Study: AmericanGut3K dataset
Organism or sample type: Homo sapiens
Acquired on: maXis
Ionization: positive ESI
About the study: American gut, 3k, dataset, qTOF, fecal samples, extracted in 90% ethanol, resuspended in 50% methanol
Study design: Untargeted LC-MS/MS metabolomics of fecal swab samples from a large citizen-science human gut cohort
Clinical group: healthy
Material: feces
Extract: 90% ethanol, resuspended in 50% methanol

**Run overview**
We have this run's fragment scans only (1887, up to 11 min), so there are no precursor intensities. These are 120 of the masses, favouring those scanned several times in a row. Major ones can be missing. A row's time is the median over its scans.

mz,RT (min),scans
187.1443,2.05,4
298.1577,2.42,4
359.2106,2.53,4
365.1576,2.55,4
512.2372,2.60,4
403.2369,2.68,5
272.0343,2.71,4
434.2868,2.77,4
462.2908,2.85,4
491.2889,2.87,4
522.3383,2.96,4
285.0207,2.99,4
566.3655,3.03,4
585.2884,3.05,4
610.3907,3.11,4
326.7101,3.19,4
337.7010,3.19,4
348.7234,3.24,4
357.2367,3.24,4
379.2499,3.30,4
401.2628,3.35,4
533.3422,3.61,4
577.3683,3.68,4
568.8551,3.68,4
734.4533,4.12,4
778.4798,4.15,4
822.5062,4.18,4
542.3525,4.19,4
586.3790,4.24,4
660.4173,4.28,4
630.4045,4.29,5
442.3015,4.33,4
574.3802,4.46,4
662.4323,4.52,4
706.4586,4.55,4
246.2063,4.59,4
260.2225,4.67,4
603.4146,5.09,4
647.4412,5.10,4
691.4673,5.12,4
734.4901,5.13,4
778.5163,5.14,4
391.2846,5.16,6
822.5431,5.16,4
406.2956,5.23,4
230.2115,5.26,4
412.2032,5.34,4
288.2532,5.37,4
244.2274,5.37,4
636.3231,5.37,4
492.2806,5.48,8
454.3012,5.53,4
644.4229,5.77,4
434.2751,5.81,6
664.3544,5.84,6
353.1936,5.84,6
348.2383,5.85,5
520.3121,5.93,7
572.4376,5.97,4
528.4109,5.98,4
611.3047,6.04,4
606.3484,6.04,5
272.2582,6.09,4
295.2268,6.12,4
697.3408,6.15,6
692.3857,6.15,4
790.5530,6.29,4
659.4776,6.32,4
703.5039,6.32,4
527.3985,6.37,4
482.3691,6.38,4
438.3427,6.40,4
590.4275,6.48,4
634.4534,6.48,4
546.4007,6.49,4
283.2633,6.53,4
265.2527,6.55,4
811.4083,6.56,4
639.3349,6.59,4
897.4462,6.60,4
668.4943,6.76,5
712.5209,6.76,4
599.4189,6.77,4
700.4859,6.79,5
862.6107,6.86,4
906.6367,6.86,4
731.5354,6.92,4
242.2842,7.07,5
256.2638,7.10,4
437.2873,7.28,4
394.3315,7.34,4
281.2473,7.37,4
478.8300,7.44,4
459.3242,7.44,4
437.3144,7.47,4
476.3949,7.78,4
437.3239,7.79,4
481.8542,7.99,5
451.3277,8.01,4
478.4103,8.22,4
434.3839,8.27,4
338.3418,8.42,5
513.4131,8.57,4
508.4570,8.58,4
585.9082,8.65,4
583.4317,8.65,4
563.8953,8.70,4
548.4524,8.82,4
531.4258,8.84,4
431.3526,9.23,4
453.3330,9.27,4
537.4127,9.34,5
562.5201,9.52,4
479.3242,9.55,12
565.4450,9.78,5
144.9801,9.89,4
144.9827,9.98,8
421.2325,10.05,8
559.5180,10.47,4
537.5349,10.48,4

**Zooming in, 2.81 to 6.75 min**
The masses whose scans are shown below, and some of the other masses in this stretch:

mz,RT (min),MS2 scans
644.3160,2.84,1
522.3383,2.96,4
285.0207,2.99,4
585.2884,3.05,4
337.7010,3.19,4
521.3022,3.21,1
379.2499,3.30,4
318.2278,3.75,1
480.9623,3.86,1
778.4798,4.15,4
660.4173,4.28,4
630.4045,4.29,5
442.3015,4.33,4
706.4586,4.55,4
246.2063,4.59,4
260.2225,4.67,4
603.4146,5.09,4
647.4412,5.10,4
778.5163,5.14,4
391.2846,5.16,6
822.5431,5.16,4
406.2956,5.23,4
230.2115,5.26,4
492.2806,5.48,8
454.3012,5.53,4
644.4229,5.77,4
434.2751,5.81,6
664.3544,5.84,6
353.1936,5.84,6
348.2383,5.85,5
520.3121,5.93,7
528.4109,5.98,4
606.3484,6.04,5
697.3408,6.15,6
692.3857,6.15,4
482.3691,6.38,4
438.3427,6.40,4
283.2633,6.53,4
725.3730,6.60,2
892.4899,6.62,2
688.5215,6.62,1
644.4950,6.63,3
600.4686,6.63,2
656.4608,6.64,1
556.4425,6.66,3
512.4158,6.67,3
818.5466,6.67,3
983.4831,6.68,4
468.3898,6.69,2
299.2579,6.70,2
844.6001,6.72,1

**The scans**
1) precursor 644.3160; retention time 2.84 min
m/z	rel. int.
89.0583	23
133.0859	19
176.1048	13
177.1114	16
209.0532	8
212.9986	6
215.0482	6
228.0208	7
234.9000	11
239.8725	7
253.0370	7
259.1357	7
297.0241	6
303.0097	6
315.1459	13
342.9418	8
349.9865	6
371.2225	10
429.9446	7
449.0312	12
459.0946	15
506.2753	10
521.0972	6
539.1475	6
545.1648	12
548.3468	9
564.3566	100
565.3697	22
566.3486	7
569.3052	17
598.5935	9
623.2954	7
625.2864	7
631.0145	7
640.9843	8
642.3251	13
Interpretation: Tentative composition C26H52NaO16+. The selected precursor is its M+1 isotope peak.

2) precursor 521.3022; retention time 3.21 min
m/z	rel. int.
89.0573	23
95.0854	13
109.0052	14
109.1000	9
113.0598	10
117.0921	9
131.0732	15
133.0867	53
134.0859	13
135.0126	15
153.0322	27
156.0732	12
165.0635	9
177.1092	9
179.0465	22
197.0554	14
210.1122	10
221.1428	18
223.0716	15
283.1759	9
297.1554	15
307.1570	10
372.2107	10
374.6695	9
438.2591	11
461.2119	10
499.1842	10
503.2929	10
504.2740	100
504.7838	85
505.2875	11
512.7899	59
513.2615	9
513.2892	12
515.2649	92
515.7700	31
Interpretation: Neutral losses: NH3 to 504.2740, H2O to 503.2929. Low-mass fragments fit 113.0598 C6H9O2+, 95.0854 C7H11+.

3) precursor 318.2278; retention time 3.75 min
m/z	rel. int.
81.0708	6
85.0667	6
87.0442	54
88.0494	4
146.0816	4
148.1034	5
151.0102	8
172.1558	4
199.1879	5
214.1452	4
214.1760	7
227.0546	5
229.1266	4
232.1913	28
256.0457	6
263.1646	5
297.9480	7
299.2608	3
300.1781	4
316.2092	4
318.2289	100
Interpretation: Low-mass fragments fit 146.0816 C6H12NO3+, 87.0442 C4H7O2+. Tentative formulas, best first: C16H32NO5+, score 0.16.

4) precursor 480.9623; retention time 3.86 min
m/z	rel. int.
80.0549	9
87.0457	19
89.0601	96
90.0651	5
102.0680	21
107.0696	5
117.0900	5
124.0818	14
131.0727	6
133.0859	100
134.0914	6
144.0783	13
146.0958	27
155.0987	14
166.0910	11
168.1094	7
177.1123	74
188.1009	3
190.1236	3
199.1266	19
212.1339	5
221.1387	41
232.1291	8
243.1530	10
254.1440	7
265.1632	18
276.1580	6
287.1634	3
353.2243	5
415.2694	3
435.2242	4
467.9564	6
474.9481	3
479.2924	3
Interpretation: Low-mass fragments fit 146.0958 C10H12N+, 89.0601 C4H9O2+. Possible markers: 89.0601 (polyethylene glycol unit).

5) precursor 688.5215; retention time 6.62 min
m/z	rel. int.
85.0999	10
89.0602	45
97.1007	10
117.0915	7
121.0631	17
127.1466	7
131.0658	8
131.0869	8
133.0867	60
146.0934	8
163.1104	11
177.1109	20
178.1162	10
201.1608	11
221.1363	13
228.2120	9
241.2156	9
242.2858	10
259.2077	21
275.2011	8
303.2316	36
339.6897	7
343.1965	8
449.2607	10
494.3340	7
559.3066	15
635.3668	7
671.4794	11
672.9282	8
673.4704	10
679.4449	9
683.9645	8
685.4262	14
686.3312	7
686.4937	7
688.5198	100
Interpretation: The ion is C34H74NO12+. This scan alone may not settle the call.

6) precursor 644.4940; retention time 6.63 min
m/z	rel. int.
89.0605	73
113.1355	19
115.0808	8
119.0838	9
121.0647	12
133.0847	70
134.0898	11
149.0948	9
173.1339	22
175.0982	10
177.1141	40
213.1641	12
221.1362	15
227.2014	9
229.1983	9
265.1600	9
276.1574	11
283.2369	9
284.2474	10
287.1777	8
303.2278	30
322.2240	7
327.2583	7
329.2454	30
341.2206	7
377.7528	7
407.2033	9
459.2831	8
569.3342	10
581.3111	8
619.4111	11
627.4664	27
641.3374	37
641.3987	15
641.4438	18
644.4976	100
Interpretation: Tentative composition C32H70NO11+. Class: Organooxygen compounds.
Peaks:
- m/z 644.4976 C32H70NO11+ precursor
- m/z 627.4664 C32H67O11+
- m/z 329.2454 C22H33O2+
- m/z 287.1777 C22H23+
- m/z 276.1574 C16H22NO3+
- m/z 227.2014 C14H27O2+
- m/z 213.1641 C16H21+
- m/z 175.0982 C11H13NO+•
- m/z 149.0948 C10H13O+
- m/z 121.0647 C8H9O+
- m/z 89.0605 C4H9O2+

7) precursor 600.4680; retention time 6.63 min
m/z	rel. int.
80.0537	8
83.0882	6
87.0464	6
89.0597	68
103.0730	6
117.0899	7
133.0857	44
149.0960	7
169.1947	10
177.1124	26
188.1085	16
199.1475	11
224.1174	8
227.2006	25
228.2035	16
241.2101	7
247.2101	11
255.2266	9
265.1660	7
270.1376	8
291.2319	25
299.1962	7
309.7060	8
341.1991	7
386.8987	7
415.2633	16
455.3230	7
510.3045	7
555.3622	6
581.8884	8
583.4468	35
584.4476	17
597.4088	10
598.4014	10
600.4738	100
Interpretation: Low-mass fragments fit 169.1947 C12H25+, 149.0960 C10H13O+, 89.0597 C4H9O2+. Possible markers: 89.0597 (polyethylene glycol unit).

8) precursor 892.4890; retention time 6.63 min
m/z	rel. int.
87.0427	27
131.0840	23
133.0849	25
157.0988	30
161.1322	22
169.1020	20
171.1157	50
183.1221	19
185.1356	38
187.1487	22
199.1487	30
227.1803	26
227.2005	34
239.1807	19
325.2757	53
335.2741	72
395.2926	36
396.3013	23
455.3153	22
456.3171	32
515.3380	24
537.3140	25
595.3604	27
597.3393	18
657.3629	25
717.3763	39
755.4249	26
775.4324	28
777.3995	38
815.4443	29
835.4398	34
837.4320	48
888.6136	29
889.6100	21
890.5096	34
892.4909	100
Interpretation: Tentative composition C43H74NO18+.
Peaks:
- m/z 892.4909 C43H74NO18+ precursor
- m/z 837.4320 C39H67NO18+•
- m/z 815.4443 C41H67O16+
- m/z 777.3995 C41H61O14+
- m/z 775.4324 C35H67O18+
- m/z 515.3380 C31H47O6+
- m/z 456.3171 C21H46NO9+
- m/z 455.3153 C29H43O4+
- m/z 396.3013 C27H40O2+•
- m/z 395.2926 C27H39O2+
- m/z 335.2741 C25H35+
- m/z 325.2757 C23H35N+•
- m/z 227.2005 C14H27O2+
- m/z 227.1803 C17H23+
- m/z 199.1487 C15H19+
- m/z 187.1487 C14H19+
- m/z 171.1157 C13H15+
- m/z 161.1322 C12H17+

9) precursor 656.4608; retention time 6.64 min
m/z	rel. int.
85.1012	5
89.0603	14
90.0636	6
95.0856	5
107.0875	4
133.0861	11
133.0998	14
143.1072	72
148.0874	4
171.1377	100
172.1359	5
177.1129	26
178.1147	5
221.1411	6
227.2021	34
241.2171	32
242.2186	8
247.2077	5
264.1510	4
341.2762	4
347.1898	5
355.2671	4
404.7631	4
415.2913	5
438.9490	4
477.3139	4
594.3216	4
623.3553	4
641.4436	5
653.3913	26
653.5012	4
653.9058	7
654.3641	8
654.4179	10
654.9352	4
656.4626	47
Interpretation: Tentative composition C32H66NO12+. This scan alone may not settle the call.
Peaks:
- m/z 656.4626 C32H66NO12+ precursor
- m/z 241.2171 C15H29O2+
- m/z 171.1377 C10H19O2+
- m/z 143.1072 C8H15O2+
- m/z 95.0856 C7H11+
- m/z 89.0603 C4H9O2+
- m/z 85.1012 C6H13+

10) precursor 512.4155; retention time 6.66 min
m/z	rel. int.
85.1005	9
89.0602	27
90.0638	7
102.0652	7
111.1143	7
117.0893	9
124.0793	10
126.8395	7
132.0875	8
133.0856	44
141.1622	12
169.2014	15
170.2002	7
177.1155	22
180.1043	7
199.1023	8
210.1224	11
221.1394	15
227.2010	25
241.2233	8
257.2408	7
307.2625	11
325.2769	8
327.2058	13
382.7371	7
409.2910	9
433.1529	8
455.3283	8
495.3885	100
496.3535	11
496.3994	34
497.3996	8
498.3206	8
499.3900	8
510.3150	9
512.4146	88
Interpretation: Tentative composition C26H58NO8+.
Peaks:
- m/z 512.4146 C26H58NO8+ precursor
- m/z 495.3885 C26H55O8+
- m/z 227.2010 C14H27O2+
- m/z 221.1394 C13H19NO2+•
- m/z 89.0602 C4H9O2+
- m/z 85.1005 C6H13+

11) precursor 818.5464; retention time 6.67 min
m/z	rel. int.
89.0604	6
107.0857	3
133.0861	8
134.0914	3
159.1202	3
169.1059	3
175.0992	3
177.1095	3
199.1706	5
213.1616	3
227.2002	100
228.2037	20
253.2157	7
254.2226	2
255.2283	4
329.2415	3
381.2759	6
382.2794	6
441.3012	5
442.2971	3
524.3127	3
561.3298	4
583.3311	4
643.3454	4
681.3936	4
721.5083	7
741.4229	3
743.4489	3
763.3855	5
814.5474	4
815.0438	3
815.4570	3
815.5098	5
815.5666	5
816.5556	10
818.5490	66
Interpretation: Likely formula C39H76O16 ([M+NH4]+, ion C39H80NO16+). This scan alone may not settle the call.
Peaks:
- m/z 818.5490 C39H80NO16+ precursor
- m/z 721.5083 C38H73O12+
- m/z 382.2794 C18H40NO7+
- m/z 381.2759 C26H37O2+
- m/z 253.2157 C16H29O2+
- m/z 227.2002 C14H27O2+
- m/z 89.0604 C4H9O2+

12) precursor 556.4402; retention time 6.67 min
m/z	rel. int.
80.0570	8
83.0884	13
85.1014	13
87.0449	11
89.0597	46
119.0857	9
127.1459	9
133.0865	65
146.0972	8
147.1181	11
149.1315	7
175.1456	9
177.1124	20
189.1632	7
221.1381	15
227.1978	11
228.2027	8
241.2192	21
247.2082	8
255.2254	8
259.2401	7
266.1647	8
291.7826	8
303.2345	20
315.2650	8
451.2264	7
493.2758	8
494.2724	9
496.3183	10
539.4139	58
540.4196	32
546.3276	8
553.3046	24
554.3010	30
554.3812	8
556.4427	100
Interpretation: Likely formula C28H58O9 ([M+NH4]+, ion C28H62NO9+).

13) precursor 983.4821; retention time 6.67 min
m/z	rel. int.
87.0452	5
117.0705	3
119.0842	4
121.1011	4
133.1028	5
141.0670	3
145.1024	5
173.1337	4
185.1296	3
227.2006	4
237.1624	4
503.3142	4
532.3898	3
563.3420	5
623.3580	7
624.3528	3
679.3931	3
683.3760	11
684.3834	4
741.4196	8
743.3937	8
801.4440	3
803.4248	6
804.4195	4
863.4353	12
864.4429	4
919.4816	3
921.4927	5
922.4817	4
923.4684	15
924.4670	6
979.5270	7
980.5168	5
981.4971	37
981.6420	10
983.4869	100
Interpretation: Tentative composition C47H76NaO20+. This scan alone may not settle the call.

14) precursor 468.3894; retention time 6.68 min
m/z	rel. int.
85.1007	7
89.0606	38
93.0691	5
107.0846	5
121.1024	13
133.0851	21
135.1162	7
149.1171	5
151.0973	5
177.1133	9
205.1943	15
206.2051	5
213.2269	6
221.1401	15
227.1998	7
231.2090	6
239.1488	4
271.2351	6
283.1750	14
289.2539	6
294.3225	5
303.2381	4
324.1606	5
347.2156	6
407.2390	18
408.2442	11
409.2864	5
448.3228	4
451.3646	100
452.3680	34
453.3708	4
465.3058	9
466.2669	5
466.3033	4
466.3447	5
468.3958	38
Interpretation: Tentative composition C24H54NO7+. This scan alone may not settle the call.
Possible structures for C24H50O7 [M+NH4]+ (probability):
- Hexaethylene glycol monododecyl ether, CCCCCCCCCCCCOCCOCCOCCOCCOCCOCCO 27%
- none of these 73%
Peaks:
- m/z 451.3646 C24H51O7+
- m/z 283.1750 C12H27O7+
- m/z 239.1488 C10H23O6+
- m/z 231.2090 C17H27+
- m/z 227.1998 C14H27O2+
- m/z 205.1943 C15H25+
- m/z 149.1171 C7H17O3+
- m/z 135.1162 C10H15+
- m/z 107.0846 C8H11+
- m/z 93.0691 C7H9+
- m/z 85.1007 C6H13+

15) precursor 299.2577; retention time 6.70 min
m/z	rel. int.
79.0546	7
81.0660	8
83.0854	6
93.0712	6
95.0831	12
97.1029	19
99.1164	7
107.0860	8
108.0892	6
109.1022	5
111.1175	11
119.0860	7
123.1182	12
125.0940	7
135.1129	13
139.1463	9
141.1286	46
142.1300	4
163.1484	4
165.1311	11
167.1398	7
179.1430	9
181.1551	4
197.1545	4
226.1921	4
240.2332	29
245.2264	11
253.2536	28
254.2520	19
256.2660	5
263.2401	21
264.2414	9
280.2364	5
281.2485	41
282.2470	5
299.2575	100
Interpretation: The ion is C18H35O3+. This scan alone may not settle the call.

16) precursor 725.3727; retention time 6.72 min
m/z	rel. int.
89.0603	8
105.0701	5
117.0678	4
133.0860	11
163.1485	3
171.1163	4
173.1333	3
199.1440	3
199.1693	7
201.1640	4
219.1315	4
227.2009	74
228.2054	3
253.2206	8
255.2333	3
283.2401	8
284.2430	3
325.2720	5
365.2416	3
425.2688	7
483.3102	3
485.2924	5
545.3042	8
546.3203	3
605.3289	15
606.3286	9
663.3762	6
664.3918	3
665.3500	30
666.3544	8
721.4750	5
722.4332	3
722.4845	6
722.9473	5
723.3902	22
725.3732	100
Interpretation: Tentative composition C35H58NaO14+. This scan alone may not settle the call.
Peaks:
- m/z 725.3732 C35H58NaO14+ precursor
- m/z 665.3500 C33H54NaO12+
- m/z 545.3042 C29H46NaO8+
- m/z 485.2924 C22H45O11+
- m/z 483.3102 C28H44NaO5+
- m/z 227.2009 C14H27O2+
- m/z 201.1640 C15H21+
- m/z 199.1693 C12H23O2+
- m/z 171.1163 C13H15+
- m/z 105.0701 C8H9+
- m/z 89.0603 C4H9O2+

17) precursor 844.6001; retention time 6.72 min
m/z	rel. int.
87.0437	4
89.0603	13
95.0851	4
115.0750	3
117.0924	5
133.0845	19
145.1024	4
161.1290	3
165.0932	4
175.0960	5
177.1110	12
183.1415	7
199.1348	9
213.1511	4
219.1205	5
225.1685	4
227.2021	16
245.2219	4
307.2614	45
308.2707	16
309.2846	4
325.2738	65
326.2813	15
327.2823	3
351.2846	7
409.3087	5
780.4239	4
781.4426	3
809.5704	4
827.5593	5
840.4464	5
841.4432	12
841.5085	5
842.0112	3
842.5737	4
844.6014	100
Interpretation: Low-mass fragments fit 95.0851 C7H11+, 89.0603 C4H9O2+, 87.0437 C4H7O2+. Possible markers: 89.0603 (polyethylene glycol unit).

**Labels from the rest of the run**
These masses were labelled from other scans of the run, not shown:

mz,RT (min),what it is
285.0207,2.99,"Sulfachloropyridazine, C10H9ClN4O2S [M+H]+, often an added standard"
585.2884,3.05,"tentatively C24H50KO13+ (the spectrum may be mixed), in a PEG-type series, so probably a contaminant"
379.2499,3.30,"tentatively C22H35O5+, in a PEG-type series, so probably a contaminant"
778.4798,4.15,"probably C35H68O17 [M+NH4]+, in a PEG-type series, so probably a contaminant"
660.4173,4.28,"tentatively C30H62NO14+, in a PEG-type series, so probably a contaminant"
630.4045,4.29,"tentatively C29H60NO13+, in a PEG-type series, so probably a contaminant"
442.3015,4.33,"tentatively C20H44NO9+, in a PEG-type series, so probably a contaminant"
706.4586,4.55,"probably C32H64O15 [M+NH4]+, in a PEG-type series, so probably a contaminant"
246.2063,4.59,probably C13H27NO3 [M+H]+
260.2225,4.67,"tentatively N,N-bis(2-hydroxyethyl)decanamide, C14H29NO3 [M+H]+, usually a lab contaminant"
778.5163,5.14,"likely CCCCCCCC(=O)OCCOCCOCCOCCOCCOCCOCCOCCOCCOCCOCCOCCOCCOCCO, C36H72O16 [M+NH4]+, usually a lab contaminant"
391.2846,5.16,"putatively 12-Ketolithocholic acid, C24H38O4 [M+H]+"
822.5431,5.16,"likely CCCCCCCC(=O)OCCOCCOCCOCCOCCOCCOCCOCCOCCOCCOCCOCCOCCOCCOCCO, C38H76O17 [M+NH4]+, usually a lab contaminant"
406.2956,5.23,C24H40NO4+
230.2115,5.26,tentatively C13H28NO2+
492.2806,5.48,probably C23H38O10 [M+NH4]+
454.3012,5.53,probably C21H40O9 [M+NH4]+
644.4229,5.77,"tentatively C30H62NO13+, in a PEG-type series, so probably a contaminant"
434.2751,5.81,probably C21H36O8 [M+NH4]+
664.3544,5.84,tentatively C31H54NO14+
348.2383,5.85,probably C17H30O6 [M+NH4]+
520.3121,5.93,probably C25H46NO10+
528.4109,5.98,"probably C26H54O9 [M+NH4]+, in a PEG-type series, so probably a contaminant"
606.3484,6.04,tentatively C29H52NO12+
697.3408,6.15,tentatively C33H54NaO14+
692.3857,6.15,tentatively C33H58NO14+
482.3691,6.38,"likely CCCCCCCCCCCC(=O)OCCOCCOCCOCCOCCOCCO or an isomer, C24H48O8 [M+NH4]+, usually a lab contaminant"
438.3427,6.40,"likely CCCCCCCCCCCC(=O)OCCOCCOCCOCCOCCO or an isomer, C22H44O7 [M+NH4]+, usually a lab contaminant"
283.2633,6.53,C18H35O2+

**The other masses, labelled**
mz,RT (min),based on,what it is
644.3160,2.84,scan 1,perhaps an isotope peak of C26H52NaO16+
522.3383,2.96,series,"likely a PEG-type polymer or detergent, one of a series 44.026 Da apart in neutral mass"
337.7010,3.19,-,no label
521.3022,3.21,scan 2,no label
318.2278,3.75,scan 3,no label
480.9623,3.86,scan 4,no label
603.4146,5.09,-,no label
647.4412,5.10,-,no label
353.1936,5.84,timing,probably [M+Na]+ of the molecule that gives 348.2383 (C17H30O6)
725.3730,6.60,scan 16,tentatively C35H58NaO14+
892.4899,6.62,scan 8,tentatively C43H74NO18+
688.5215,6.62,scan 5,"probably C34H74NO12+, in a PEG-type series, so probably a contaminant"
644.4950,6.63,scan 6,"tentatively C32H70NO11+, in a PEG-type series, so probably a contaminant"
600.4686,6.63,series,"likely a PEG-type polymer or detergent, one of a series 44.026 Da apart in neutral mass"
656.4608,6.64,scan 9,tentatively C32H66NO12+
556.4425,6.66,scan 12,"probably C28H58O9 [M+NH4]+, in a PEG-type series, so probably a contaminant"
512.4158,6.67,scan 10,"tentatively C26H58NO8+, in a PEG-type series, so probably a contaminant"
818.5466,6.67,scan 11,probably C39H76O16 [M+NH4]+
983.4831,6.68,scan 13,tentatively C47H76NaO20+
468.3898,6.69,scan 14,"tentatively C24H54NO7+, in a PEG-type series, so probably a contaminant"
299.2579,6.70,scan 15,probably C18H35O3+
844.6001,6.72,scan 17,no label

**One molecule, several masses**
- At 5.85 min, 2 masses probably come from one molecule, C17H30O6: 348.2383 [M+NH4]+ and 353.1936 [M+Na]+.